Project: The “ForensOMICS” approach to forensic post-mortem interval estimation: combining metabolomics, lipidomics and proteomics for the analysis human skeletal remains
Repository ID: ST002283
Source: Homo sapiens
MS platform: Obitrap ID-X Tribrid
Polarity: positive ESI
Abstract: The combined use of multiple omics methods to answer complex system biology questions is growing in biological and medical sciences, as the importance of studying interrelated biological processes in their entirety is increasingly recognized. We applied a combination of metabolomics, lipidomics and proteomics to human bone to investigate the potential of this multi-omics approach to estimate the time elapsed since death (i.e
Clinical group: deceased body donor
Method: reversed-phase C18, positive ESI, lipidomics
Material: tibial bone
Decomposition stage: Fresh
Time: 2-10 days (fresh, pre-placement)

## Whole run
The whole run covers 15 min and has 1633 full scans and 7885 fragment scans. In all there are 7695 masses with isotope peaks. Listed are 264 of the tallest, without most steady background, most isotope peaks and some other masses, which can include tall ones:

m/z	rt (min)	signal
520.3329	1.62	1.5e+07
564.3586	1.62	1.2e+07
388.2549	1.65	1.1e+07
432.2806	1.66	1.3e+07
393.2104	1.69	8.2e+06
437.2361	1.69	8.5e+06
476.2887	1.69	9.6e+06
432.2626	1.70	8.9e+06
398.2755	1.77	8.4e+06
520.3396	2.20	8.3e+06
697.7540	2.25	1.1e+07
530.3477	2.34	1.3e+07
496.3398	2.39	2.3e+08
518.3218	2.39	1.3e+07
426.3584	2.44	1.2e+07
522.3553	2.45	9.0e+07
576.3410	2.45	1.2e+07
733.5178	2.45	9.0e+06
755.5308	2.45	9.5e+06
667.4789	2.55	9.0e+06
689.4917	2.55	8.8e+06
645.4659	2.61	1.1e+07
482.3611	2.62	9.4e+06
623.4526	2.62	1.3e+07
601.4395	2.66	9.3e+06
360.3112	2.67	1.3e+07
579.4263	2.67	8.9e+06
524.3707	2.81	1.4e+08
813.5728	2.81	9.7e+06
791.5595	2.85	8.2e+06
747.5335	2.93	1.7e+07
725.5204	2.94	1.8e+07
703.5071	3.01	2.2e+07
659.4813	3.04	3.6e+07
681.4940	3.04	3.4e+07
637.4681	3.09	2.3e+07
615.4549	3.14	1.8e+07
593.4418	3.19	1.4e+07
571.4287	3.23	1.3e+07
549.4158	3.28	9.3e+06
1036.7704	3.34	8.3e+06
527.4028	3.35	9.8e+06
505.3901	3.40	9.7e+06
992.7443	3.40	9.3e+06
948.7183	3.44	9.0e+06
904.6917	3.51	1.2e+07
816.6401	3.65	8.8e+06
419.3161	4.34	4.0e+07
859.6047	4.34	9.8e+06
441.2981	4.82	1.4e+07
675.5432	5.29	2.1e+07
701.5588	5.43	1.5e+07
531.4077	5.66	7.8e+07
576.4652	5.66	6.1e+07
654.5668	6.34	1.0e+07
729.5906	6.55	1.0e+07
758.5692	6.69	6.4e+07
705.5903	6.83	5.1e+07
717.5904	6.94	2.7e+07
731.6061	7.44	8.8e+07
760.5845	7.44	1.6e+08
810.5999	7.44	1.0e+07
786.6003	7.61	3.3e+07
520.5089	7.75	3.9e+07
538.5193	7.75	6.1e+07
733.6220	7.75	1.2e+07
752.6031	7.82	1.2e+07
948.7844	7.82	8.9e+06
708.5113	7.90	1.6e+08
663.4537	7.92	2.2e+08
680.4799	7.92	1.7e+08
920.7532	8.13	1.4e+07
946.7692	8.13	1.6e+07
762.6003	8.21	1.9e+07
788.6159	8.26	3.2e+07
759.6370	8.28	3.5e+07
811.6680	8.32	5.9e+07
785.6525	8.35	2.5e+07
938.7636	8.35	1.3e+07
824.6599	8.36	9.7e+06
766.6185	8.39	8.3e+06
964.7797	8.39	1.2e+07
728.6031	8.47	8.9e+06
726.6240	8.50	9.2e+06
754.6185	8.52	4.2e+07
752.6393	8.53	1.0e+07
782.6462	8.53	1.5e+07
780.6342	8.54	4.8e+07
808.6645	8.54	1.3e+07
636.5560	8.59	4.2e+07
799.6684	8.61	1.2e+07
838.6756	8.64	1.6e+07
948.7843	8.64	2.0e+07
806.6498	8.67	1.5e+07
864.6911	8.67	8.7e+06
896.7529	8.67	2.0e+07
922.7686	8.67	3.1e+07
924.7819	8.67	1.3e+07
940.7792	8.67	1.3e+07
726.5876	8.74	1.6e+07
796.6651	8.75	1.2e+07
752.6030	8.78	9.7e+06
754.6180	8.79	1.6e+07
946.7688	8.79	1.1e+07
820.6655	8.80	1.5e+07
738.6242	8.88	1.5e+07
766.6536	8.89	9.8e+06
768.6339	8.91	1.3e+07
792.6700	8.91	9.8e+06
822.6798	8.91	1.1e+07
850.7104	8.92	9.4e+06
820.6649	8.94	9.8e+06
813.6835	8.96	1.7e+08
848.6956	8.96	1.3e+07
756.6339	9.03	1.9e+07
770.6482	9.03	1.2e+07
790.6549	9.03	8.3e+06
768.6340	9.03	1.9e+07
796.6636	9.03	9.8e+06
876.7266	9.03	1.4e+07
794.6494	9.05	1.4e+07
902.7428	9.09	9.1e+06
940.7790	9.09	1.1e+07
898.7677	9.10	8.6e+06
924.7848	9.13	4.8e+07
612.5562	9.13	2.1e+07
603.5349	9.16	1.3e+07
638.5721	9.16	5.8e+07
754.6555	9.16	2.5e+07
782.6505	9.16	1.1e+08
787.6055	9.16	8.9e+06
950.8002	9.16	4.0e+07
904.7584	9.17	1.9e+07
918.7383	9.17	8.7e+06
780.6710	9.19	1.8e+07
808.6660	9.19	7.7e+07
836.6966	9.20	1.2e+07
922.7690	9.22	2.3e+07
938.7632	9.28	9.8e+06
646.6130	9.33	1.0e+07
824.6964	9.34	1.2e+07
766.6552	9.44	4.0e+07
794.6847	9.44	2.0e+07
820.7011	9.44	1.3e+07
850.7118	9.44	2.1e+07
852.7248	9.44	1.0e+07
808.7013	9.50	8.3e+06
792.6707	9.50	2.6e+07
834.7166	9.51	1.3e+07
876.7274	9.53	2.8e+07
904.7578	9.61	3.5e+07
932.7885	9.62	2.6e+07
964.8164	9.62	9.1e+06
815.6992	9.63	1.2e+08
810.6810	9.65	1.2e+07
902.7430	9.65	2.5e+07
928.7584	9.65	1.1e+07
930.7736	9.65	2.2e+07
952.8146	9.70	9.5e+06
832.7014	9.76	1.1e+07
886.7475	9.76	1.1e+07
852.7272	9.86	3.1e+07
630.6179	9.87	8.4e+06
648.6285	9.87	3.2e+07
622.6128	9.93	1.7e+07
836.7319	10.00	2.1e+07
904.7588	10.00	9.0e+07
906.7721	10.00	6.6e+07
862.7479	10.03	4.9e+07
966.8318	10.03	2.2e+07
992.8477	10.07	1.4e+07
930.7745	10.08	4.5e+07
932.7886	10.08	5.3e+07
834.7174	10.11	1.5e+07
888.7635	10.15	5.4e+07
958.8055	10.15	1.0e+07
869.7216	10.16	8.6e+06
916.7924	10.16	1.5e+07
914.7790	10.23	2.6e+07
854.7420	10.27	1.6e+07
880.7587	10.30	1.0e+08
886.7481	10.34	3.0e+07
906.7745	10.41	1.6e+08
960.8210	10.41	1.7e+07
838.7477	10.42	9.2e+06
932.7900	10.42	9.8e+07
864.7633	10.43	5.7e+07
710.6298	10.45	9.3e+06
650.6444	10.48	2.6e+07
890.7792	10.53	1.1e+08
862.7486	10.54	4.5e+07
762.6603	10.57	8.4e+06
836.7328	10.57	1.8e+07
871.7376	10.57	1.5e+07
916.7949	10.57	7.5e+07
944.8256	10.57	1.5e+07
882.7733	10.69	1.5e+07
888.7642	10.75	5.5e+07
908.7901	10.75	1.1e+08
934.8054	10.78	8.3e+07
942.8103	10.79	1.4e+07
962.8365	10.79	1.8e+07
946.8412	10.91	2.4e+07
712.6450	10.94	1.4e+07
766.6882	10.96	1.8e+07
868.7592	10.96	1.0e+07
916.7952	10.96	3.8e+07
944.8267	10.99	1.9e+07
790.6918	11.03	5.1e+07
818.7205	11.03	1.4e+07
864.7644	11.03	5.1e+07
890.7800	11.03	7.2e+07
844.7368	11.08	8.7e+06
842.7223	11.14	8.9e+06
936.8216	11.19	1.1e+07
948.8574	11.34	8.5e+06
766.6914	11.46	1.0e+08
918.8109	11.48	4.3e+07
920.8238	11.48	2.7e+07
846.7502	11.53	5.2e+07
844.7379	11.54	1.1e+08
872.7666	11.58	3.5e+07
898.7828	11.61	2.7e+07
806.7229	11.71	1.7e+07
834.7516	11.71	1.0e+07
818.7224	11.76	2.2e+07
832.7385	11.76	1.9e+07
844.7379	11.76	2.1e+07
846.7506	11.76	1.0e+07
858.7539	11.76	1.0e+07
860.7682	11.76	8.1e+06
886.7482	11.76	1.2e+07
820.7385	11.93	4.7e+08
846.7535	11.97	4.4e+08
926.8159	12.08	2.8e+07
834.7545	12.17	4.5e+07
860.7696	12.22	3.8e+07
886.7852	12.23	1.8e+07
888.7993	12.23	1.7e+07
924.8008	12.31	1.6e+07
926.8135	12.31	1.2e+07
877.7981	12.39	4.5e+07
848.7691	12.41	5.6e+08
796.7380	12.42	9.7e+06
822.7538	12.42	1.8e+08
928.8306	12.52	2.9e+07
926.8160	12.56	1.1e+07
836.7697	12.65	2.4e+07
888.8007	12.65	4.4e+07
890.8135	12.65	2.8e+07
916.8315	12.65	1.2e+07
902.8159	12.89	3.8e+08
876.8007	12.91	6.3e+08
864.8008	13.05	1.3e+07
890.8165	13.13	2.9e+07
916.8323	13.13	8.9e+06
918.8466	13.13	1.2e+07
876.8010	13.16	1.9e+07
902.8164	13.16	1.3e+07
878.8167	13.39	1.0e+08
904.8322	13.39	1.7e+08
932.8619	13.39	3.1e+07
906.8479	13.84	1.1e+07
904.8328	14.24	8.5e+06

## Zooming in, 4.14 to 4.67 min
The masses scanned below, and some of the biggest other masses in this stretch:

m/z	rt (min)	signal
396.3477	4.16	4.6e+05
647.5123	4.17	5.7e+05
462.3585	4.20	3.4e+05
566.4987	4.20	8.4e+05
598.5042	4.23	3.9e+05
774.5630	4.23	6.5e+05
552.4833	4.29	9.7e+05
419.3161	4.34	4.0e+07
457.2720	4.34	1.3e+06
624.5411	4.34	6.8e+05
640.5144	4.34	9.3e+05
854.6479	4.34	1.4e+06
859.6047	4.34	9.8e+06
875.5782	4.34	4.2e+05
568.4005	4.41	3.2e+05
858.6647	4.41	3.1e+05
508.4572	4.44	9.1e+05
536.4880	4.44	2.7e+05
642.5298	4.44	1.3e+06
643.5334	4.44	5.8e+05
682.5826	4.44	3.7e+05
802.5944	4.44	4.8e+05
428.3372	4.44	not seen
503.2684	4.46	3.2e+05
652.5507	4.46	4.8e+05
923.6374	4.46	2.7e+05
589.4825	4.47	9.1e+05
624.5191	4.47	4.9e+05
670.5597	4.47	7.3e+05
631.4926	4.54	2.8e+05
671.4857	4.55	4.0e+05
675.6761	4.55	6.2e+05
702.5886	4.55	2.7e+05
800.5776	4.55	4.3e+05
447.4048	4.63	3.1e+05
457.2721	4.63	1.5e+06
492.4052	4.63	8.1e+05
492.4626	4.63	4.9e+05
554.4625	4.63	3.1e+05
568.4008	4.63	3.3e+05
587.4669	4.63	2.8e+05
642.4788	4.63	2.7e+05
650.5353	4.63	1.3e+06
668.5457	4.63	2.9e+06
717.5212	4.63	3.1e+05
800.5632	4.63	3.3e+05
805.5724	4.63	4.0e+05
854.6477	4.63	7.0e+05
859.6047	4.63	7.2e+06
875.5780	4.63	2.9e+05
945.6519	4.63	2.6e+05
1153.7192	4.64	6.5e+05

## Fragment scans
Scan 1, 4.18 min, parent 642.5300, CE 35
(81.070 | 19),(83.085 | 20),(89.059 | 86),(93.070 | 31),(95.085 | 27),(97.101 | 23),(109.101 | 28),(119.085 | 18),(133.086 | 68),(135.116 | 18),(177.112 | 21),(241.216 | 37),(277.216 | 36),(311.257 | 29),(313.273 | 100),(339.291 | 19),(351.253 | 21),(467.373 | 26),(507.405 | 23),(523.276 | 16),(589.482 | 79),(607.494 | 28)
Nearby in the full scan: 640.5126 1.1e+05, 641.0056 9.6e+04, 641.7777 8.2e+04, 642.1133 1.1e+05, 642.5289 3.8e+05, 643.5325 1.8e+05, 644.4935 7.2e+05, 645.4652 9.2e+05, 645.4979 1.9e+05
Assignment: Tentative composition C37H72NO7+.

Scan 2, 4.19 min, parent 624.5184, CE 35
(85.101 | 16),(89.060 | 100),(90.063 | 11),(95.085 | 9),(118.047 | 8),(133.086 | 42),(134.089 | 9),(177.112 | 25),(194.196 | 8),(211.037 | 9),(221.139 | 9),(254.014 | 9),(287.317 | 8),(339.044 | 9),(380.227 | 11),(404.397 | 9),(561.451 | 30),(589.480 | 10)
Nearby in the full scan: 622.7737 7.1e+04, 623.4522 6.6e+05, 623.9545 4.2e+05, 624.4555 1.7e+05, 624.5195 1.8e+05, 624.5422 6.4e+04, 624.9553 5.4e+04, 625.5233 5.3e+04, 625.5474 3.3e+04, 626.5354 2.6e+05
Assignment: Ion C37H70NO6+, likely [M+NH4]+ of C37H66O6; structure open. Confidence 0.72. The spectrum may be mixed.

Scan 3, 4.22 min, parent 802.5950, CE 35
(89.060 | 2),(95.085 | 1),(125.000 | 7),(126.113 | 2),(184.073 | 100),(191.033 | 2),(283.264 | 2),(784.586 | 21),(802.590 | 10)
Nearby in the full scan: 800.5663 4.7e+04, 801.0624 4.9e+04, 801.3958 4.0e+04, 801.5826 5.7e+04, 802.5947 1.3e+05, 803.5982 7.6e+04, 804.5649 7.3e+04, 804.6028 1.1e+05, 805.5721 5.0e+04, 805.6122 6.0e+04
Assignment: [M+H]+ of PC 36:2;O, C44H84NO9P. Confidence 0.91.

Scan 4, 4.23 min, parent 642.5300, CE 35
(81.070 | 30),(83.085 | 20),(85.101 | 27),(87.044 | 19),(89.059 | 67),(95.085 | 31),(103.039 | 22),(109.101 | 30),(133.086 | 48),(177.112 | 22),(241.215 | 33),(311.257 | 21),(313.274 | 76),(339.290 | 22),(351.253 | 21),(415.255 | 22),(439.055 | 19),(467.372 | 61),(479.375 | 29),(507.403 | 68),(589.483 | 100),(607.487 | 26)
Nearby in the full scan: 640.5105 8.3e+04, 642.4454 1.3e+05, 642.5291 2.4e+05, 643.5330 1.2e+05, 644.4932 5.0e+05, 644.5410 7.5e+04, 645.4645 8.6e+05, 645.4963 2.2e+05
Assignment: Tentative composition C37H72NO7+.

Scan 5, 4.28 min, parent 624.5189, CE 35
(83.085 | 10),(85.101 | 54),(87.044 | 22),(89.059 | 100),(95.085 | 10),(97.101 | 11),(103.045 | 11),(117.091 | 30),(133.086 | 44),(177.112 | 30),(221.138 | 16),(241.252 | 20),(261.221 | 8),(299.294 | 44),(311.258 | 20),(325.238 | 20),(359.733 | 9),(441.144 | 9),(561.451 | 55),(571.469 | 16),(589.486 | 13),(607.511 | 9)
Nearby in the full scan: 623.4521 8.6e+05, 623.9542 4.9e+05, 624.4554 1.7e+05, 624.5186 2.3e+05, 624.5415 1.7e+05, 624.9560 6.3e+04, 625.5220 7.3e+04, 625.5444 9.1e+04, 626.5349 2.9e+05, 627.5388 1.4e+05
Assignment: Tentative composition C37H70NO6+. Confidence 0.80. The spectrum may be mixed.

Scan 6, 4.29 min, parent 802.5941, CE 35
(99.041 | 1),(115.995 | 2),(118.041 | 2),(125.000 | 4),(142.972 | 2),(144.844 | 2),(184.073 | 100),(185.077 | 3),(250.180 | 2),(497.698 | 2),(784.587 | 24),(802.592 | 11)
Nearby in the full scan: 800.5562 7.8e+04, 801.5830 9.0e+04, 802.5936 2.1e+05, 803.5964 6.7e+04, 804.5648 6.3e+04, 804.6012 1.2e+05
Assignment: [M+H]+ of PC 36:2;O, C44H84NO9P. Confidence 0.91.

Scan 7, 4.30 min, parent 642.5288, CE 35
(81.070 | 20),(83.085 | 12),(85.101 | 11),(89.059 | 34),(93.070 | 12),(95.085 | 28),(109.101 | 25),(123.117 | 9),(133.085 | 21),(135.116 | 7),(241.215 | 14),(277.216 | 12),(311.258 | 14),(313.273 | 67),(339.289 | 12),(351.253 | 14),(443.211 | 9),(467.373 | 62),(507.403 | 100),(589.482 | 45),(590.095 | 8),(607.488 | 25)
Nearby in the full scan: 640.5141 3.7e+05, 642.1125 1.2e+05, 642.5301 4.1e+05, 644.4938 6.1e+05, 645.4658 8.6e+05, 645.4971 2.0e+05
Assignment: Ion C37H72NO7+, likely [M+NH4]+ of C37H68O7; structure open. Confidence 0.73.

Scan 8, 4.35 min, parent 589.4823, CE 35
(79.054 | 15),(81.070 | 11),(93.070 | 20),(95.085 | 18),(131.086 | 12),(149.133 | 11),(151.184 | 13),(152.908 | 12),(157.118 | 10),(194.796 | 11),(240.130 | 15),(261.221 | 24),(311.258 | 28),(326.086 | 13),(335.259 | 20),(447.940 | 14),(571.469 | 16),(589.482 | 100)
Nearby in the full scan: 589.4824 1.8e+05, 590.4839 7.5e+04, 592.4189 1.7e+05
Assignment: Composition C37H65O5+; not identified further. Confidence 0.98. Class: Glycerolipids.

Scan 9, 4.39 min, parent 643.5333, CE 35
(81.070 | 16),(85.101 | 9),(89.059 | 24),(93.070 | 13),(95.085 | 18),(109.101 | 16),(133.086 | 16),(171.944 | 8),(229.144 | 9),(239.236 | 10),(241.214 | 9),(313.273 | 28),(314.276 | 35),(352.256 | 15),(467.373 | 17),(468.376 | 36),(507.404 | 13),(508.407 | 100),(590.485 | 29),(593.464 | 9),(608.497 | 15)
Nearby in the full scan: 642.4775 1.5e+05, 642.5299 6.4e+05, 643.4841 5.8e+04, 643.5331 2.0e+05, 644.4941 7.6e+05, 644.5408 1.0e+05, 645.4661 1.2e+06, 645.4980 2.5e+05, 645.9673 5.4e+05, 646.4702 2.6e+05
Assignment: Losses from the precursor: H2O + NH3 to 608.497. Tentative composition C37H72NO7+. What was isolated is the M+1 isotope of that ion.

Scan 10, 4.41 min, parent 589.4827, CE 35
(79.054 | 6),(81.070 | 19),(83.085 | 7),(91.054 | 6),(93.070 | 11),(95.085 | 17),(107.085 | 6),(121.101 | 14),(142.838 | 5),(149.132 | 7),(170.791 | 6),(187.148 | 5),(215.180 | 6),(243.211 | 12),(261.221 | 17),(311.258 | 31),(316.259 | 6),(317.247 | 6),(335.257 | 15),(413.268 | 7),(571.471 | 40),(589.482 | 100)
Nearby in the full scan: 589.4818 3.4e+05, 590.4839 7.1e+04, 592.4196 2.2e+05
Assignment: Composition C37H65O5+; not identified further. Confidence 1.00.

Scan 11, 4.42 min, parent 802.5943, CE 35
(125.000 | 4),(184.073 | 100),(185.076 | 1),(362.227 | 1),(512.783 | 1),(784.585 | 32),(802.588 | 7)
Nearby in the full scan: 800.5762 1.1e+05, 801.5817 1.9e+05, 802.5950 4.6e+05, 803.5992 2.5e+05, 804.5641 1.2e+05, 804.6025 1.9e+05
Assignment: [M+H]+ of PC 36:2;O, C44H84NO9P. Confidence 0.92.

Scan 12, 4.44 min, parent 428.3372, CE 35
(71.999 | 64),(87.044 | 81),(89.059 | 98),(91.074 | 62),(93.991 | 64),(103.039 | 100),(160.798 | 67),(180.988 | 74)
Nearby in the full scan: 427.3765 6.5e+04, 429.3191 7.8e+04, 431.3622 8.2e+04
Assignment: Tentative composition C24H46NO5+. Confidence 0.68.

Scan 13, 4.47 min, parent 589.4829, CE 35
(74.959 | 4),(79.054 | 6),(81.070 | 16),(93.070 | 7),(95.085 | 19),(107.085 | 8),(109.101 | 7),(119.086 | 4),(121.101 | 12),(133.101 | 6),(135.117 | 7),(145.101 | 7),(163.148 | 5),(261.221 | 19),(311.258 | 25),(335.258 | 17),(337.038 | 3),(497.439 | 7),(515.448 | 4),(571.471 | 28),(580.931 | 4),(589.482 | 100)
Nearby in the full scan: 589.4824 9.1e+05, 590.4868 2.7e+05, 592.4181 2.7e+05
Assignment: Composition C37H65O5+; not identified further. Confidence 0.95. Class: Glycerolipids.

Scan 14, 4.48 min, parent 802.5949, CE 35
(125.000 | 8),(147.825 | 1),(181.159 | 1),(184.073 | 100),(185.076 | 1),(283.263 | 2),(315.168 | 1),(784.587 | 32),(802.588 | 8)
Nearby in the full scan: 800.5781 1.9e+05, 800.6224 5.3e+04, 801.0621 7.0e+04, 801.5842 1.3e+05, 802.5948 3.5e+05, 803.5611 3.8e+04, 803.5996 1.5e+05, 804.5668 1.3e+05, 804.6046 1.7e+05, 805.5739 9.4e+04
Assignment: [M+H]+ of PC 36:2;O, C44H84NO9P. Confidence 0.91.

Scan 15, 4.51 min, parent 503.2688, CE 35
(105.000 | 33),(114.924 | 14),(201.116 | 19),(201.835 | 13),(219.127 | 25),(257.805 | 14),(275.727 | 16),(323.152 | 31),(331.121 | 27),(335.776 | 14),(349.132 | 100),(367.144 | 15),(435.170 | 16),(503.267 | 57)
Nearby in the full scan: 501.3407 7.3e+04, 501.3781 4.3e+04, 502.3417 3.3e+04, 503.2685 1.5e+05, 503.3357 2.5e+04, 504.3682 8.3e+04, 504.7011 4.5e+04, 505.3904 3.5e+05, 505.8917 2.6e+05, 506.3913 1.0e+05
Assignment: Ranked ion formulas (unconfirmed): C26H39N4O4S+ 0.13.

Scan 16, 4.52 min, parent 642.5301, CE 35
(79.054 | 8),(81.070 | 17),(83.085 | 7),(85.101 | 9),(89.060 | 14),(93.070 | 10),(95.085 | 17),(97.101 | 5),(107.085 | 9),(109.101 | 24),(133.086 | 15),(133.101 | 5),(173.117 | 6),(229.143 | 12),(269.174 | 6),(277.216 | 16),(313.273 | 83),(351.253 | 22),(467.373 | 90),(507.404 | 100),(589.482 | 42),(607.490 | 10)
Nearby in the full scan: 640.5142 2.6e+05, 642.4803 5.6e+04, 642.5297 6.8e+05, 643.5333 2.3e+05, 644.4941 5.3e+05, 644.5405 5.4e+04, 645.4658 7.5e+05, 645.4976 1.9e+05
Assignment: Tentative composition C37H72NO7+. Confidence 0.77.

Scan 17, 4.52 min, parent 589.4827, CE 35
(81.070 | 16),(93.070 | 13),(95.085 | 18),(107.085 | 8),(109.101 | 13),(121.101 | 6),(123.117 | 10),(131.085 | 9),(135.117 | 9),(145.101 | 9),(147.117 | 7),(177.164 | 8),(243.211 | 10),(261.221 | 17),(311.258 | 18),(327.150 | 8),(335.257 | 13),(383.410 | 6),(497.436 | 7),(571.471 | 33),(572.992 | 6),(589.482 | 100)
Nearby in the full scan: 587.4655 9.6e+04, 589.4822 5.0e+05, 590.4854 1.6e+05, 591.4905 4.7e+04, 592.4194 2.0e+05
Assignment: Composition C37H65O5+; not identified further. Confidence 0.95.

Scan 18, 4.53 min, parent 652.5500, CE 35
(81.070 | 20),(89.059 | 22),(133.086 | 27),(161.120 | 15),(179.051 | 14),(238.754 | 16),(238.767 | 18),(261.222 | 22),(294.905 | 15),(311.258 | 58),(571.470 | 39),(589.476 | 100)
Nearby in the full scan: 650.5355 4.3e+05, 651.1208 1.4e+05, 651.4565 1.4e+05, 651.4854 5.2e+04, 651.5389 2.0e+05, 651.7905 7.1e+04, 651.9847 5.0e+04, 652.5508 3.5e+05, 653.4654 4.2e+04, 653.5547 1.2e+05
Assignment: Composition C39H74NO6+; not identified further. Confidence 0.96. Class: Glycerolipids.

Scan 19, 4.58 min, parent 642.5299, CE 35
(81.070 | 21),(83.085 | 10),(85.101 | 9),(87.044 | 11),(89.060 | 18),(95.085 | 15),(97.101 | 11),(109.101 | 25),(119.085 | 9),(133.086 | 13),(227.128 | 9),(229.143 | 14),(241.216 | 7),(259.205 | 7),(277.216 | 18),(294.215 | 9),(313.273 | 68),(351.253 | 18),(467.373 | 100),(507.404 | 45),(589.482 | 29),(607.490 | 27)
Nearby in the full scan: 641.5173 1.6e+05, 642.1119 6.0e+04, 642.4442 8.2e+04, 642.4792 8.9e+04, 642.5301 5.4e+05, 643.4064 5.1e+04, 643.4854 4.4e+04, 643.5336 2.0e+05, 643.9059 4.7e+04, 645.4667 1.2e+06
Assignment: Tentative composition C37H72NO7+.

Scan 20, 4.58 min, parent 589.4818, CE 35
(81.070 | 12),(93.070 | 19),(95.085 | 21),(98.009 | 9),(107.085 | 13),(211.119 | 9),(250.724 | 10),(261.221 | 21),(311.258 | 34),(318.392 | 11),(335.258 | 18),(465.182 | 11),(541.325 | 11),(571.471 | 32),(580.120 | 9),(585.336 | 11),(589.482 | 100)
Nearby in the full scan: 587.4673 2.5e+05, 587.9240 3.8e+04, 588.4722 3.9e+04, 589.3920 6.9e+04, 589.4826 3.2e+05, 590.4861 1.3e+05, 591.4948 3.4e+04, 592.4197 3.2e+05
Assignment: Losses from the precursor: H2O to 571.471. Ion C37H65O5+, likely [M+H]+ of C37H64O5; structure open. Confidence 0.85.

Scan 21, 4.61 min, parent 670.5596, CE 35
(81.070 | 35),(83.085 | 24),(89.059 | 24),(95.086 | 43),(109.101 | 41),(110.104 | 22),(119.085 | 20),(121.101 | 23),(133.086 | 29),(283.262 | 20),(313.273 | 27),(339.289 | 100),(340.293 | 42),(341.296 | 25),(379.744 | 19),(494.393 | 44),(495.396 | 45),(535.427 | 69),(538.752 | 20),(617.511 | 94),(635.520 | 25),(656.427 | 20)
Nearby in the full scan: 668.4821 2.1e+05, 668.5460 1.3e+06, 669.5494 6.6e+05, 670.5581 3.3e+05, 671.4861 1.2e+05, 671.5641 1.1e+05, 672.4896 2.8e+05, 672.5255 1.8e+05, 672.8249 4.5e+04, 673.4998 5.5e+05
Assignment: Tentative composition C39H76NO7+.

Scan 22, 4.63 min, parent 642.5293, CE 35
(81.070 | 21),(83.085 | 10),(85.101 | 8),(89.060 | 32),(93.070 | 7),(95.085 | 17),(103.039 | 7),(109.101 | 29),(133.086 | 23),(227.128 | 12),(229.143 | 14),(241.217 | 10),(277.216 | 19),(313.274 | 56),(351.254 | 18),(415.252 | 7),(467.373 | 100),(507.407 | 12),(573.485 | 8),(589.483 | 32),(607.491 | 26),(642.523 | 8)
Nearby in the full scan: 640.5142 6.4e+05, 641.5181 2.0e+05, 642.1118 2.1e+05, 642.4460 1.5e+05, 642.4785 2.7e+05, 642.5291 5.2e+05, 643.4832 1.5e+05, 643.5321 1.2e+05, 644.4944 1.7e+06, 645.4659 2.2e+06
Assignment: Ion C37H72NO7+, likely [M+NH4]+ of C37H68O7; structure open. Confidence 0.72. The spectrum may be mixed.

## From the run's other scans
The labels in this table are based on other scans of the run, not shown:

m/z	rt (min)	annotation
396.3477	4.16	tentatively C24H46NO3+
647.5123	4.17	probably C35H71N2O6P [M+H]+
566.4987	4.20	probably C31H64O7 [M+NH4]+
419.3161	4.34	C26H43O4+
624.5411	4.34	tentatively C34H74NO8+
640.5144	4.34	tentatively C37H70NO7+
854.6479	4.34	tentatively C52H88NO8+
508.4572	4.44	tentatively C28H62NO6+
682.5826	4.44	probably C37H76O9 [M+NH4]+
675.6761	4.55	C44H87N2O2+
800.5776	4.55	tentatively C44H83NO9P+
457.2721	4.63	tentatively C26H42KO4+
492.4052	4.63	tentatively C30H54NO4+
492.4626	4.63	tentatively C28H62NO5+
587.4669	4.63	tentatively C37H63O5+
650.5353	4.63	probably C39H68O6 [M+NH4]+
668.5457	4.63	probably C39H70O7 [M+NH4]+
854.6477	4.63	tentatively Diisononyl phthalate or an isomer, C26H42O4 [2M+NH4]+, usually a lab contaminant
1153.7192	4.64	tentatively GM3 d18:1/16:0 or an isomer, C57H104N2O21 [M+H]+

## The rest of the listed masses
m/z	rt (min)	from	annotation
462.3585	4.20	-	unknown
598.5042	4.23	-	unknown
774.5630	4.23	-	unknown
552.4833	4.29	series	likely an ethoxylated polymer, in a series 44.026 Da apart in neutral mass
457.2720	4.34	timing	probably [M+K]+ of the molecule that gives 419.3161 (C26H42O4)
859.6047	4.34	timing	probably [2M+Na]+ of the molecule that gives 419.3161 (C26H42O4)
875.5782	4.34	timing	probably [2M+K]+ of the molecule that gives 419.3161 (C26H42O4)
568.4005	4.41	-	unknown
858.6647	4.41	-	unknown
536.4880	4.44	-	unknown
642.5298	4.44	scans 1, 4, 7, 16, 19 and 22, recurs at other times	probably C37H68O7 [M+NH4]+ (perhaps background, or a peak's tail)
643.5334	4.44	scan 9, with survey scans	probably an isotope peak of 642.5298
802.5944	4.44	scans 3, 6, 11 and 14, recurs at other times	PC 36:2;O, C44H84NO9P [M+H]+ (perhaps background, or a peak's tail)
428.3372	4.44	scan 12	tentatively C24H46NO5+ (not in the survey scan, so doubtful)
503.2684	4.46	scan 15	unknown
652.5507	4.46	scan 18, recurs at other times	C39H74NO6+ (perhaps background, or a peak's tail)
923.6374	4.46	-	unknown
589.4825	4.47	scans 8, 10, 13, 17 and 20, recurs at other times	probably C37H64O5 [M+H]+ (perhaps background, or a peak's tail)
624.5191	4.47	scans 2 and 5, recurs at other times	probably C37H66O6 [M+NH4]+ (the spectrum may be mixed) (perhaps background, or a peak's tail)
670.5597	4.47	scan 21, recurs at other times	tentatively C39H76NO7+ (perhaps background, or a peak's tail)
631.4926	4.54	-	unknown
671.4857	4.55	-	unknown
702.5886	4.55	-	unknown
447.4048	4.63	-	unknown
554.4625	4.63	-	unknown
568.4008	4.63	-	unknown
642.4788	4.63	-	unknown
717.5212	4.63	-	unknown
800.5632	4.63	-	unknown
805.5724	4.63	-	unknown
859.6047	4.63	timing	probably [2M+Na]+ of the molecule that gives 854.6477 (tentatively Diisononyl phthalate or an isomer), usually a lab contaminant
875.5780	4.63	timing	probably [2M+K]+ of the molecule that gives 854.6477 (tentatively Diisononyl phthalate or an isomer), usually a lab contaminant
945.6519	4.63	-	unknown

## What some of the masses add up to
- At 4.34 min, 4 masses probably come from one molecule, C26H42O4: 419.3161 [M+H]+, 457.2720 [M+K]+, 859.6047 [2M+Na]+ and 875.5782 [2M+K]+.
- At 4.63 min, 3 masses probably come from one molecule, tentatively Diisononyl phthalate or an isomer (C26H42O4), usually a lab contaminant: 854.6477 [2M+NH4]+, 859.6047 [2M+Na]+ and 875.5780 [2M+K]+.